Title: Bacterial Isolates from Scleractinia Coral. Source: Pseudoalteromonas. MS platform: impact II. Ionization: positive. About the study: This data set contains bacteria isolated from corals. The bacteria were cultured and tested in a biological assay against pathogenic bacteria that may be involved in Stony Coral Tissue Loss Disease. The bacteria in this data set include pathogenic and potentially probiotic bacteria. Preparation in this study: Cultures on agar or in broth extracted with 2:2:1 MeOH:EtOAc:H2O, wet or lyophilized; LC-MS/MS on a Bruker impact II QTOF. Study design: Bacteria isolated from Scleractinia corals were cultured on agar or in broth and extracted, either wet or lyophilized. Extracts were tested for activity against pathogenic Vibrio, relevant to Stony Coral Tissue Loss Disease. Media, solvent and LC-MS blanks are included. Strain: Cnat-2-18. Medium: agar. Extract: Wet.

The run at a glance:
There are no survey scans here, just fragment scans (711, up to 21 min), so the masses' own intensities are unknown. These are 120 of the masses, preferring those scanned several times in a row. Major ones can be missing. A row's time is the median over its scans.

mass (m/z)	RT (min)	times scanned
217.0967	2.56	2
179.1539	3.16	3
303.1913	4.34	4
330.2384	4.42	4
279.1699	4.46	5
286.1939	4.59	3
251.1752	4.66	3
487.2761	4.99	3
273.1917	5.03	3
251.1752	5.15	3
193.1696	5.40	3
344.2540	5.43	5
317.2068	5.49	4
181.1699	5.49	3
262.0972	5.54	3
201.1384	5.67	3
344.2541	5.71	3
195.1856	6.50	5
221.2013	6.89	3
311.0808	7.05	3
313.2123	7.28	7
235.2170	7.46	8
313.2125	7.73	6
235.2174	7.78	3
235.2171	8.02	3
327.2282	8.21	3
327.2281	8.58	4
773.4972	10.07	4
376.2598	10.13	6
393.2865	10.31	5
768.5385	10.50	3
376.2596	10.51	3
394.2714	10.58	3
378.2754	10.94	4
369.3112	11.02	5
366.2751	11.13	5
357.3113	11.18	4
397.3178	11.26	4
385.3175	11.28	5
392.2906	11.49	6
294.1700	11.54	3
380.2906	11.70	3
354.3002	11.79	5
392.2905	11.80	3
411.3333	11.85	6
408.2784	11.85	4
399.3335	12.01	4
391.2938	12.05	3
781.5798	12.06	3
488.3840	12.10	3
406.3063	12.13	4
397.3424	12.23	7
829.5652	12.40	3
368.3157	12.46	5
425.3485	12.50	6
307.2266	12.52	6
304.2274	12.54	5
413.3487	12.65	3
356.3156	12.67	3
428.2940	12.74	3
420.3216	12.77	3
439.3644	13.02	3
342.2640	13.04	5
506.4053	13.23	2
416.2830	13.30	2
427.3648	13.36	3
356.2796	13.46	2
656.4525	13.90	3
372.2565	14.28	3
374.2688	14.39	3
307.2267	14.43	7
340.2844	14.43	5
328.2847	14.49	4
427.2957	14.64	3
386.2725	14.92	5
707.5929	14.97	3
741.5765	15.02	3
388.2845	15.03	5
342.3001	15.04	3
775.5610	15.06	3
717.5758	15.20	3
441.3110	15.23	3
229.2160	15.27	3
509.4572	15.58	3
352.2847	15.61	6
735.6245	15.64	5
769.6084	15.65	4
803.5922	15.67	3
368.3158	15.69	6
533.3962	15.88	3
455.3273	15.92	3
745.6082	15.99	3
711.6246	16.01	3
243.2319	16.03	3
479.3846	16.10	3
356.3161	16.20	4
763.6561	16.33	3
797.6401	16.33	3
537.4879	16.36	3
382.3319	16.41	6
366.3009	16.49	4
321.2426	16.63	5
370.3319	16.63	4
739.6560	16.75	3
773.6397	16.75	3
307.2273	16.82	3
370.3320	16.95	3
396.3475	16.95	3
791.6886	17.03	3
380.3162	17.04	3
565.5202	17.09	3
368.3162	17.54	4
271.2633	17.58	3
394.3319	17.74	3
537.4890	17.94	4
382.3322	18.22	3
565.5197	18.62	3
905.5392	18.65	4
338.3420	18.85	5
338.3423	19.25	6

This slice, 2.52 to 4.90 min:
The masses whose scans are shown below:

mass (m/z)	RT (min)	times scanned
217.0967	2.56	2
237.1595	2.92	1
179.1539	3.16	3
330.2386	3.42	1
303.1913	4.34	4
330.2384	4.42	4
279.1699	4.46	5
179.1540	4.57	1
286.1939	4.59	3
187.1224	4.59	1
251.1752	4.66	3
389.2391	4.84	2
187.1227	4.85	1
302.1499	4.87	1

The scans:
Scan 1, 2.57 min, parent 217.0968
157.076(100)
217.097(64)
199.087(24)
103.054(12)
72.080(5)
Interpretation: Likely formula C12H12N2O2 ([M+H]+, ion C12H13N2O2+). Confidence 0.99. Likely class: Azoles.
Peak formulas, by exact mass: m/z 217.097 precursor | m/z 199.087 C12H11N2O+ | m/z 157.076 C10H9N2+ | m/z 103.054 C8H7+
Possible structures for C12H12N2O2 [M+H]+ (probability): 44% 3-(5-phenyl-1H-imidazol-2-yl)propanoic acid, O=C(O)CCc1ncc(-c2ccccc2)[nH]1 | 56% something else

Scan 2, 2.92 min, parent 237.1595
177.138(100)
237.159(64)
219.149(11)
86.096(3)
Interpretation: Likely formula C13H20N2O2 ([M+H]+, ion C13H21N2O2+). Confidence 0.76.
Peak formulas, by exact mass: m/z 237.159 precursor | m/z 219.149 C13H19N2O+ | m/z 177.138 C11H17N2+

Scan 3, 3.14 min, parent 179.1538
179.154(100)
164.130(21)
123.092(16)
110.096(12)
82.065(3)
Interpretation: Likely formula C11H18N2 ([M+H]+, ion C11H19N2+). Confidence 0.95.
Peak formulas, by exact mass: m/z 179.154 precursor | m/z 164.130 C10H16N2+• | m/z 123.092 C7H11N2+ | m/z 110.096 C7H12N+ | m/z 82.065 C5H8N+
Possible structures for C11H18N2 [M+H]+ (probability): 12% Cc1cnc(C)c(CCC(C)C)n1 | 4% CCc1c(C)nc2n1CCC(C)C2 | 84% something else

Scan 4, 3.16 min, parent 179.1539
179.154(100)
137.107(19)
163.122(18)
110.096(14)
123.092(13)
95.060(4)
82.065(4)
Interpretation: Likely formula C11H18N2 ([M+H]+, ion C11H19N2+). Confidence 0.97.
Peak formulas, by exact mass: m/z 179.154 precursor | m/z 163.122 C10H15N2+ | m/z 137.107 C8H13N2+ | m/z 123.092 C7H11N2+ | m/z 110.096 C7H12N+ | m/z 95.060 C5H7N2+ | m/z 82.065 C5H8N+
Possible structures for C11H18N2 [M+H]+ (probability): 22% Cc1cnc(C)c(CCC(C)C)n1 | 7% 3,5-dimethyl-2-(3-methylbutyl)pyrazine, Cc1cnc(CCC(C)C)c(C)n1 | 6% CC(C)Cc1cnc(C(C)C)cn1 | 65% something else

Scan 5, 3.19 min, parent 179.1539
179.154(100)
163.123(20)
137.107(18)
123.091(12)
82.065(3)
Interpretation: Likely formula C11H18N2 ([M+H]+, ion C11H19N2+). Confidence 0.94.
Peak formulas, by exact mass: m/z 179.154 precursor | m/z 163.123 C10H15N2+ | m/z 137.107 C8H13N2+ | m/z 123.091 C7H11N2+ | m/z 82.065 C5H8N+
Possible structures for C11H18N2 [M+H]+ (probability): 33% Cc1cnc(C)c(CCC(C)C)n1 | 10% 3,5-dimethyl-2-(3-methylbutyl)pyrazine, Cc1cnc(CCC(C)C)c(C)n1 | 8% 2-Isobutyl-3,5,6-trimethylpyrazine, Cc1nc(C)c(CC(C)C)nc1C | 49% something else

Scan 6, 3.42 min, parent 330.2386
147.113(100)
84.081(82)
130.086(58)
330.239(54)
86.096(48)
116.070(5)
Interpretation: Likely formula C16H31N3O4 ([M+H]+, ion C16H32N3O4+). Confidence 0.97.
Peak formulas, by exact mass: m/z 330.239 precursor | m/z 147.113 C6H15N2O2+ | m/z 130.086 C6H12NO2+ | m/z 116.070 C5H10NO2+ | m/z 86.096 C5H12N+ | m/z 84.081 C5H10N+

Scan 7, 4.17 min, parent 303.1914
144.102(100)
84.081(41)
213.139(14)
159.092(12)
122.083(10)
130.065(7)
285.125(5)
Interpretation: Likely formula C14H26N2O5 ([M+H]+, ion C14H27N2O5+). Confidence 0.84. Likely class: Carboxylic acids and derivatives.
Peak formulas, by exact mass: m/z 213.139 C14H17N2+ | m/z 159.092 C10H11N2+ | m/z 144.102 C7H14NO2+ | m/z 130.065 C9H8N+ | m/z 122.083 C7H10N2+• | m/z 84.081 C5H10N+

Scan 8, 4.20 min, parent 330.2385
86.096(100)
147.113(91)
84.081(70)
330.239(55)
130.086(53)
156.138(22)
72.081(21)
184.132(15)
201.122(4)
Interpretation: Likely formula C16H31N3O4 ([M+H]+, ion C16H32N3O4+). Confidence 0.98.
Peak formulas, by exact mass: m/z 330.239 precursor | m/z 201.122 C9H17N2O3+ | m/z 184.132 C10H18NO2+ | m/z 156.138 C9H18NO+ | m/z 147.113 C6H15N2O2+ | m/z 130.086 C6H12NO2+ | m/z 86.096 C5H12N+ | m/z 84.081 C5H10N+ | m/z 72.081 C4H10N+

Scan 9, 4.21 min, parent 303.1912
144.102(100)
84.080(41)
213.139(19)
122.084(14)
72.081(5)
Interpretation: Likely formula C14H26N2O5 ([M+H]+, ion C14H27N2O5+). Confidence 0.76.
Peak formulas, by exact mass: m/z 213.139 C14H17N2+ | m/z 144.102 C7H14NO2+ | m/z 122.084 C7H10N2+• | m/z 84.080 C5H10N+ | m/z 72.081 C4H10N+

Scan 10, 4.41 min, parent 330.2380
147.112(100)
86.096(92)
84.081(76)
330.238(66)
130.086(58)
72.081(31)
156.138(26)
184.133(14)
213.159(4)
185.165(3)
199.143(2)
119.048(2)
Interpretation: Likely formula C16H31N3O4 ([M+H]+, ion C16H32N3O4+). Confidence 0.98.
Peak formulas, by exact mass: m/z 330.238 precursor | m/z 184.133 C10H18NO2+ | m/z 156.138 C9H18NO+ | m/z 147.112 C6H15N2O2+ | m/z 130.086 C6H12NO2+ | m/z 86.096 C5H12N+ | m/z 84.081 C5H10N+ | m/z 72.081 C4H10N+

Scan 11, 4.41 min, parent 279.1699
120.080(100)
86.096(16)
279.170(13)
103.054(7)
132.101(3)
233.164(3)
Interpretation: [M+H]+ of C15H22N2O3; a weak lead is H-Phe-Leu-OH, CC(C)CC(NC(=O)C(N)Cc1ccccc1)C(=O)O or something close to it. Confidence 0.55. Likely class: Carboxylic acids and derivatives.
Peak formulas, by exact mass: m/z 279.170 precursor | m/z 120.080 C8H10N+ | m/z 103.054 C8H7+ | m/z 86.096 C5H12N+

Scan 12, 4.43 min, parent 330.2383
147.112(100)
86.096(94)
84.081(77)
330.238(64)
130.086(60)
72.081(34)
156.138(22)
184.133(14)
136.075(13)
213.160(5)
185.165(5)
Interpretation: Likely formula C16H31N3O4 ([M+H]+, ion C16H32N3O4+). Confidence 0.98.
Peak formulas, by exact mass: m/z 330.238 precursor | m/z 213.160 C11H21N2O2+ | m/z 185.165 C10H21N2O+ | m/z 184.133 C10H18NO2+ | m/z 156.138 C9H18NO+ | m/z 147.112 C6H15N2O2+ | m/z 136.075 C8H10NO+ | m/z 130.086 C6H12NO2+ | m/z 86.096 C5H12N+ | m/z 84.081 C5H10N+ | m/z 72.081 C4H10N+

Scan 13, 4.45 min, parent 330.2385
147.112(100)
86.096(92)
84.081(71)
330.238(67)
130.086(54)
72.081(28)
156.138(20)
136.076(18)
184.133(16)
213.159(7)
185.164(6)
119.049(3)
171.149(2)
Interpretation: Likely formula C16H31N3O4 ([M+H]+, ion C16H32N3O4+). Confidence 0.98.
Peak formulas, by exact mass: m/z 330.238 precursor | m/z 213.159 C11H21N2O2+ | m/z 185.164 C10H21N2O+ | m/z 184.133 C10H18NO2+ | m/z 156.138 C9H18NO+ | m/z 147.112 C6H15N2O2+ | m/z 136.076 C8H10NO+ | m/z 130.086 C6H12NO2+ | m/z 86.096 C5H12N+ | m/z 84.081 C5H10N+ | m/z 72.081 C4H10N+

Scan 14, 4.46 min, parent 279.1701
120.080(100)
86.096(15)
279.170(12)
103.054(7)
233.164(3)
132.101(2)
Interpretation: [M+H]+ of C15H22N2O3; a weak lead is H-Phe-Leu-OH, CC(C)CC(NC(=O)C(N)Cc1ccccc1)C(=O)O or something close to it. Confidence 0.55. Likely class: Carboxylic acids and derivatives.
Peak formulas, by exact mass: m/z 279.170 precursor | m/z 120.080 C8H10N+ | m/z 103.054 C8H7+ | m/z 86.096 C5H12N+

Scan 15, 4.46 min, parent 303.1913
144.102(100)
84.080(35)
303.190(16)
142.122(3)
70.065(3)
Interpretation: Likely formula C14H26N2O5 ([M+H]+, ion C14H27N2O5+). Confidence 0.86. Likely class: Carboxylic acids and derivatives.
Peak formulas, by exact mass: m/z 303.190 precursor | m/z 144.102 C7H14NO2+ | m/z 84.080 C5H10N+
Possible structures for C14H26N2O5 [M+H]+ (probability): 6% CCOC(=O)C(C)CC(NC(=O)C(O)CC(C)C)C(N)=O | 4% CCOC(=O)CCCNC(=O)CN1CC(C)OC(CO)C1 | 4% COC(=O)C(CCCCNC(C)=O)NC(=O)OC(C)(C)C | 3% CCOC(=O)CCCNC(=O)CN1CC(CO)OCC1C | 83% something else

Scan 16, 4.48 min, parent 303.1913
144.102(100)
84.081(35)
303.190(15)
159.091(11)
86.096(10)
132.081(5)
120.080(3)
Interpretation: Likely formula C14H26N2O5 ([M+H]+, ion C14H27N2O5+). Confidence 0.87. Likely class: Carboxylic acids and derivatives.
Peak formulas, by exact mass: m/z 303.190 precursor | m/z 159.091 C10H11N2+ | m/z 144.102 C7H14NO2+ | m/z 132.081 C9H10N+ | m/z 86.096 C5H12N+ | m/z 84.081 C5H10N+

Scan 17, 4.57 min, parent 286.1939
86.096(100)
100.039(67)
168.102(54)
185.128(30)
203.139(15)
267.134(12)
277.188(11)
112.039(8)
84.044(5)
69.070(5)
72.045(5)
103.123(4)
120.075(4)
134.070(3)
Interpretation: Small ions: 86.096 C5H12N+, 84.044 C4H6NO+. Ranked ion formulas (unconfirmed): C15H29NO2P+ 0.18.

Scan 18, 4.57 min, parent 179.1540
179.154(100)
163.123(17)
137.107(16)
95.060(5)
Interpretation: Likely formula C11H18N2 ([M+H]+, ion C11H19N2+). Confidence 0.95.
Peak formulas, by exact mass: m/z 179.154 precursor | m/z 163.123 C10H15N2+ | m/z 137.107 C8H13N2+ | m/z 95.060 C5H7N2+
Possible structures for C11H18N2 [M+H]+ (probability): 22% CC(C)Cc1cnc(C(C)C)cn1 | 4% 1,3-dimethyl-4-propan-2-yl-5-prop-1-enylpyrazole, CC=Cc1c(C(C)C)c(C)nn1C | 3% 2-Isobutyl-3,5,6-trimethylpyrazine, Cc1nc(C)c(CC(C)C)nc1C | 71% something else

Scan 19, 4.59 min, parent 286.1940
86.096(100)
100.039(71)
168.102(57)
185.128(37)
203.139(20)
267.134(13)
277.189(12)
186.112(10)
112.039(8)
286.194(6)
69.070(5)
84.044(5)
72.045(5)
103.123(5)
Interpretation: Small ions: 86.096 C5H12N+, 84.044 C4H6NO+, 69.070 C5H9+. Ranked ion formulas (unconfirmed): C15H29NO2P+ 0.18.

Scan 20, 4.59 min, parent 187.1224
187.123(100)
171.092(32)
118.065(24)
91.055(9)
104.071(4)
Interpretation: [M+H]+ of C12H14N2, probably 5-phenyl-2-propan-2-yl-1H-imidazole, CC(C)c1ncc(-c2ccccc2)[nH]1. Confidence 0.72.
Peak formulas, by exact mass: m/z 187.123 precursor | m/z 171.092 C11H11N2+ | m/z 118.065 C8H8N+ | m/z 91.055 C7H7+
Possible structures for C12H14N2 [M+H]+ (probability): 72% 5-phenyl-2-propan-2-yl-1H-imidazole, CC(C)c1ncc(-c2ccccc2)[nH]1 | 28% something else

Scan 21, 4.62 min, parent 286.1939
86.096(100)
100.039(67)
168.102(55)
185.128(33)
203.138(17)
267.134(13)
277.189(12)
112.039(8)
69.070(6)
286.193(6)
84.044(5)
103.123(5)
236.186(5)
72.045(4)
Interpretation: Small ions: 86.096 C5H12N+, 69.070 C5H9+. Ranked ion formulas (unconfirmed): C15H29NO2P+ 0.16.

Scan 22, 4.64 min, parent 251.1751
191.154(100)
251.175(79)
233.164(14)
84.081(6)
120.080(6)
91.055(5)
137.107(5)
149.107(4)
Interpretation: Composition C14H23N2O2+; not identified further. Confidence 1.00.
Peak formulas, by exact mass: m/z 251.175 precursor | m/z 233.164 C14H21N2O+ | m/z 191.154 C12H19N2+ | m/z 149.107 C9H13N2+ | m/z 137.107 C8H13N2+ | m/z 120.080 C8H10N+ | m/z 91.055 C7H7+ | m/z 84.081 C5H10N+

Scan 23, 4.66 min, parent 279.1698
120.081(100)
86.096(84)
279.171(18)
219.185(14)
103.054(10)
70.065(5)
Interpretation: Likely formula C15H22N2O3 ([M+H]+, ion C15H23N2O3+). Confidence 0.91. Likely class: Carboxylic acids and derivatives.
Peak formulas, by exact mass: m/z 279.171 precursor | m/z 120.081 C8H10N+ | m/z 103.054 C8H7+ | m/z 86.096 C5H12N+ | m/z 70.065 C4H8N+

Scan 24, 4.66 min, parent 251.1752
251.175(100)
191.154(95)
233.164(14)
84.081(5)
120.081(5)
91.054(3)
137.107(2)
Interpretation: Composition C14H23N2O2+; not identified further. Confidence 1.00.
Peak formulas, by exact mass: m/z 251.175 precursor | m/z 233.164 C14H21N2O+ | m/z 191.154 C12H19N2+ | m/z 120.081 C8H10N+ | m/z 84.081 C5H10N+

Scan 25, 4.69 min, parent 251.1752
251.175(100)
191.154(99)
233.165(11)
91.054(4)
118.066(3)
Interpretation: Likely formula C14H22N2O2 ([M+H]+, ion C14H23N2O2+). Confidence 0.78.
Peak formulas, by exact mass: m/z 251.175 precursor | m/z 233.165 C14H21N2O+ | m/z 191.154 C12H19N2+ | m/z 91.054 C7H7+

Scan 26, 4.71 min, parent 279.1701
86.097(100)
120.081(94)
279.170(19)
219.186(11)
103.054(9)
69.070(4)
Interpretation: Likely formula C15H22N2O3 ([M+H]+, ion C15H23N2O3+). Confidence 0.90. Likely class: Carboxylic acids and derivatives.
Peak formulas, by exact mass: m/z 279.170 precursor | m/z 120.081 C8H10N+ | m/z 103.054 C8H7+ | m/z 86.097 C5H12N+ | m/z 69.070 C5H9+
Possible structures for C15H22N2O3 [M+H]+ (probability): 11% H-Leu-Phe-OH, CC(C)CC(N)C(=O)NC(Cc1ccccc1)C(=O)O | 4% H-Phe-Leu-OH, CC(C)CC(NC(=O)C(N)Cc1ccccc1)C(=O)O | 85% something else

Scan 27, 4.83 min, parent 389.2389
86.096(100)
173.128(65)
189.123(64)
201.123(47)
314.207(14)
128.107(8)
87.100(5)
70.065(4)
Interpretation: Likely formula C17H32N4O6 ([M+H]+, ion C17H33N4O6+). Confidence 0.98. Likely class: Polypeptides.
Peak formulas, by exact mass: m/z 314.207 C15H28N3O4+ | m/z 201.123 C9H17N2O3+ | m/z 189.123 C8H17N2O3+ | m/z 173.128 C8H17N2O2+ | m/z 128.107 C7H14NO+ | m/z 86.096 C5H12N+
Possible structures for C17H32N4O6 [M+H]+ (probability): 12% CC(C)CC(NC(=O)C(N)CO)C(=O)NC(CC(C)C)C(=O)NCC(=O)O (in silico) | 3% CCC(C)C(NC(=O)C(N)CO)C(=O)NC(CC(C)C)C(=O)NCC(=O)O (in silico) | 85% something else

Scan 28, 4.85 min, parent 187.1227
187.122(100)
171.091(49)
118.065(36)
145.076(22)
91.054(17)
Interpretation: [M+H]+ of C12H14N2, probably 5-phenyl-2-propan-2-yl-1H-imidazole, CC(C)c1ncc(-c2ccccc2)[nH]1. Confidence 0.73.
Peak formulas, by exact mass: m/z 187.122 precursor | m/z 171.091 C11H11N2+ | m/z 145.076 C9H9N2+ | m/z 118.065 C8H8N+ | m/z 91.054 C7H7+
Possible structures for C12H14N2 [M+H]+ (probability): 73% 5-phenyl-2-propan-2-yl-1H-imidazole, CC(C)c1ncc(-c2ccccc2)[nH]1 | 27% something else

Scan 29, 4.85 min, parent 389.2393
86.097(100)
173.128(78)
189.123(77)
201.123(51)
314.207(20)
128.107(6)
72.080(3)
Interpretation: Likely formula C17H32N4O6 ([M+H]+, ion C17H33N4O6+). Confidence 0.98. Likely class: Polypeptides.
Peak formulas, by exact mass: m/z 314.207 C15H28N3O4+ | m/z 201.123 C9H17N2O3+ | m/z 189.123 C8H17N2O3+ | m/z 173.128 C8H17N2O2+ | m/z 128.107 C7H14NO+ | m/z 86.097 C5H12N+
Possible structures for C17H32N4O6 [M+H]+ (probability): 12% CC(C)CC(NC(=O)C(N)CO)C(=O)NC(CC(C)C)C(=O)NCC(=O)O (in silico) | 3% CCC(C)C(NC(=O)C(N)CO)C(=O)NC(CC(C)C)C(=O)NCC(=O)O (in silico) | 85% something else

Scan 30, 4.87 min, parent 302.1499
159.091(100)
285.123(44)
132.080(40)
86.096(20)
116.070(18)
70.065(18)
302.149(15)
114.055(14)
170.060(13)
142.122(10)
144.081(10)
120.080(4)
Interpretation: [M+H]+ of C16H19N3O3: trp-pro, NC(Cc1c[nH]c2ccccc12)C(=O)N1CCCC1C(=O)O, or an isomer much like it. Confidence 0.92.
Peak formulas, by exact mass: m/z 302.149 precursor | m/z 285.123 C16H17N2O3+ | m/z 170.060 C11H8NO+ | m/z 159.091 C10H11N2+ | m/z 144.081 C10H10N+ | m/z 142.122 C8H16NO+ | m/z 132.080 C9H10N+ | m/z 120.080 C8H10N+ | m/z 116.070 C5H10NO2+ | m/z 114.055 C5H8NO2+ | m/z 86.096 C5H12N+ | m/z 70.065 C4H8N+

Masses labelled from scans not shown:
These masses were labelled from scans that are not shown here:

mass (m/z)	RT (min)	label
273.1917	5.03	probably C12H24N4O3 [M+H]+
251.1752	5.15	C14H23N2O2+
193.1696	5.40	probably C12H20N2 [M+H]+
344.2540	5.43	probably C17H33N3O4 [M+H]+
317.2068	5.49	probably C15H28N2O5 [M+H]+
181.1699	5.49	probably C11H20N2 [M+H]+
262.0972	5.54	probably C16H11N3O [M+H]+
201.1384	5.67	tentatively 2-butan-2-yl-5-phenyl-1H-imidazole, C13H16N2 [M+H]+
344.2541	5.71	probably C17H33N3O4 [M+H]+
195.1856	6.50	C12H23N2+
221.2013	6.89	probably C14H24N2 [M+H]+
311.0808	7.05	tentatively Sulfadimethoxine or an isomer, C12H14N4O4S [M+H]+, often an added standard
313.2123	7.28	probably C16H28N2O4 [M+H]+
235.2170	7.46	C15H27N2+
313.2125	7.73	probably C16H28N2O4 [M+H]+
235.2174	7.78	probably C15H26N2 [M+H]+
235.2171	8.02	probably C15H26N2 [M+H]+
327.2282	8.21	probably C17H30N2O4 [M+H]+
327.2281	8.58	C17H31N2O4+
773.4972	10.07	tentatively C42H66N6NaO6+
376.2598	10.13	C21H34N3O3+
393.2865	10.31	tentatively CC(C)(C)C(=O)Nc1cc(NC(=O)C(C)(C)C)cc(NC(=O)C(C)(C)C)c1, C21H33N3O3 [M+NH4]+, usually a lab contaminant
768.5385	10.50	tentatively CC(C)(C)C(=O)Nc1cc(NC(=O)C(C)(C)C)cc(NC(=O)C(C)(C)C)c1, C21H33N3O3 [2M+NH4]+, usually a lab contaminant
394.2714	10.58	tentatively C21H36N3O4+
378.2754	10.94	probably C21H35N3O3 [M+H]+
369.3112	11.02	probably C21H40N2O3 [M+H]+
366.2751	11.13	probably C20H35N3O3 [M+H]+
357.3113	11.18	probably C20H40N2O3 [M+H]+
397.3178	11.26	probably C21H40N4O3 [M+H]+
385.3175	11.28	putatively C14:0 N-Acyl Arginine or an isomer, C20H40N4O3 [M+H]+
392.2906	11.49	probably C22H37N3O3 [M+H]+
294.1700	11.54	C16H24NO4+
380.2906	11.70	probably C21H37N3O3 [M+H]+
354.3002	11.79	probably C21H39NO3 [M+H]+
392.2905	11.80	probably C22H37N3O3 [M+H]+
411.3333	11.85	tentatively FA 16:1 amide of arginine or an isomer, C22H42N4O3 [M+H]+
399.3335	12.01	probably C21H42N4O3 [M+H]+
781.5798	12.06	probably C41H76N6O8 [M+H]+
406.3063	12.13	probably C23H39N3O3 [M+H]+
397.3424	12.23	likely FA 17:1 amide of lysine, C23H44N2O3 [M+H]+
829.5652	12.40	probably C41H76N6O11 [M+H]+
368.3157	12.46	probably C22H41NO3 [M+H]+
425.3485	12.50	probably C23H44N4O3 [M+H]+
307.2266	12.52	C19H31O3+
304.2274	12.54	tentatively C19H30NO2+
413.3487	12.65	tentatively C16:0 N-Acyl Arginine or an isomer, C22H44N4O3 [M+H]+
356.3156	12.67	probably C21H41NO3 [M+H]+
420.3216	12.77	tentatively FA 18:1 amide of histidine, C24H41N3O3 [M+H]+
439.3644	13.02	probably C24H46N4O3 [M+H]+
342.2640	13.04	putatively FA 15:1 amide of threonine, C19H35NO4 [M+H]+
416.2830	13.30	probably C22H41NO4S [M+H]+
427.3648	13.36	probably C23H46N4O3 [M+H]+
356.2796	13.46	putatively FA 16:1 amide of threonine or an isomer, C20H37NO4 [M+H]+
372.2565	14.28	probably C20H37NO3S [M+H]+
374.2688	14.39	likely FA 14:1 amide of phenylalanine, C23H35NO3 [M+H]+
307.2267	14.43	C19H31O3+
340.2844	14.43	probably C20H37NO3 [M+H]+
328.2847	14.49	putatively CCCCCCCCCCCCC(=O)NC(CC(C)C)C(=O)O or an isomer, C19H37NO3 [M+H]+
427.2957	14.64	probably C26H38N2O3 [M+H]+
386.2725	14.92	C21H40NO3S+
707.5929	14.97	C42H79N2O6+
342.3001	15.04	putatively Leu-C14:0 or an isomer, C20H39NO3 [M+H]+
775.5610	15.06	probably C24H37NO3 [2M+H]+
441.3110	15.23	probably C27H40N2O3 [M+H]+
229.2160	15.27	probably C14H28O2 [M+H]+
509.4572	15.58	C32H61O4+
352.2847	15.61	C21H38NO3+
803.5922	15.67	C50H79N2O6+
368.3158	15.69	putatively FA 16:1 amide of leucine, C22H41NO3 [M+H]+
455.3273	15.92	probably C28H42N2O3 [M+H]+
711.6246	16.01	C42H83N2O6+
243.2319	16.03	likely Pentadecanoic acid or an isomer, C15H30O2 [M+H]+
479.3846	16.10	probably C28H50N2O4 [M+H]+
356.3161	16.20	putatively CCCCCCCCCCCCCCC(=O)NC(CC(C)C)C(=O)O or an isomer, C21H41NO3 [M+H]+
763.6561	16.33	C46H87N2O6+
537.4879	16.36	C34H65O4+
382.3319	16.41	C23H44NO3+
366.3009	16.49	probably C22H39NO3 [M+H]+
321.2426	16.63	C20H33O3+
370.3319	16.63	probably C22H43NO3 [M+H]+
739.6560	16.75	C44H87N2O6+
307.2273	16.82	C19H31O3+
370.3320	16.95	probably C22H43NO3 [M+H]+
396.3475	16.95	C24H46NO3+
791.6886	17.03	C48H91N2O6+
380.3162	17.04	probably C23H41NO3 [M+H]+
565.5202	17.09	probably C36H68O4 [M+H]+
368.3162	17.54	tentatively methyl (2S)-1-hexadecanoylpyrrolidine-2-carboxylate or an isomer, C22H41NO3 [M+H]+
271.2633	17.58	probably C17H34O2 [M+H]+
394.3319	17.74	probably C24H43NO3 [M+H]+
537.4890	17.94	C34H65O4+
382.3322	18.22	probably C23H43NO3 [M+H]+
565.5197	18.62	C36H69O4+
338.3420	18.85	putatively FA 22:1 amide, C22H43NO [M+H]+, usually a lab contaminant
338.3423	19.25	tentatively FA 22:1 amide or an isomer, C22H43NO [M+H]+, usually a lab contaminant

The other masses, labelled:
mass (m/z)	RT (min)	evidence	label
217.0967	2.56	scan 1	probably C12H12N2O2 [M+H]+
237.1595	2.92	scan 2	probably C13H20N2O2 [M+H]+
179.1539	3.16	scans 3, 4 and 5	probably C11H18N2 [M+H]+
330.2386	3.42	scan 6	probably C16H31N3O4 [M+H]+
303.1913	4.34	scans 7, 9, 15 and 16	probably C14H26N2O5 [M+H]+
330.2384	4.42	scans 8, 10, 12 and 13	probably C16H31N3O4 [M+H]+
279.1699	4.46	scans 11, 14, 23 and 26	tentatively H-Phe-Leu-OH or an isomer, C15H22N2O3 [M+H]+
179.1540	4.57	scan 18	probably C11H18N2 [M+H]+
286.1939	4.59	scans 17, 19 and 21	unlabelled
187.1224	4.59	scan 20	likely 5-phenyl-2-propan-2-yl-1H-imidazole, C12H14N2 [M+H]+
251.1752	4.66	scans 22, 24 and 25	probably C14H22N2O2 [M+H]+
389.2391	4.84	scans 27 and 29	probably C17H32N4O6 [M+H]+
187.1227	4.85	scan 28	likely 5-phenyl-2-propan-2-yl-1H-imidazole, C12H14N2 [M+H]+
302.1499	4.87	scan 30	trp-pro or an isomer, C16H19N3O3 [M+H]+
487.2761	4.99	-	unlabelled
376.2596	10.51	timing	probably [M+H]+ of the molecule that gives 768.5385 (C21H33N3O3), usually a lab contaminant
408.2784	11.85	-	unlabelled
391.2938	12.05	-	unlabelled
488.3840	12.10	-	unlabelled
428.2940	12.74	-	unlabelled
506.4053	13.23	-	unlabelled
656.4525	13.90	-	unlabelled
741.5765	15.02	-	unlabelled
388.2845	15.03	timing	probably [M+H]+ of the molecule that gives 775.5610 (C24H37NO3)
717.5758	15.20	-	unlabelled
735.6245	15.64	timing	probably [2M+H]+ of the molecule that gives 368.3158 (putatively FA 16:1 amide of leucine)
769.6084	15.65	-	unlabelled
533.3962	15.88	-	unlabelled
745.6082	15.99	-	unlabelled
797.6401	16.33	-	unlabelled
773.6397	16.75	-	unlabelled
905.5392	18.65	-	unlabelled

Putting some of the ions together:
- At 10.50 min, 2 masses probably come from one molecule, tentatively CC(C)(C)C(=O)Nc1cc(NC(=O)C(C)(C)C)cc(NC(=O)C(C)(C)C)c1 (C21H33N3O3), usually a lab contaminant: 768.5385 [2M+NH4]+ and 376.2596 [M+H]+.
- At 15.06 min, 2 masses probably come from one molecule, C24H37NO3: 775.5610 [2M+H]+ and 388.2845 [M+H]+.
- At 15.69 min, 2 masses probably come from one molecule, putatively FA 16:1 amide of leucine (C22H41NO3): 368.3158 [M+H]+ and 735.6245 [2M+H]+.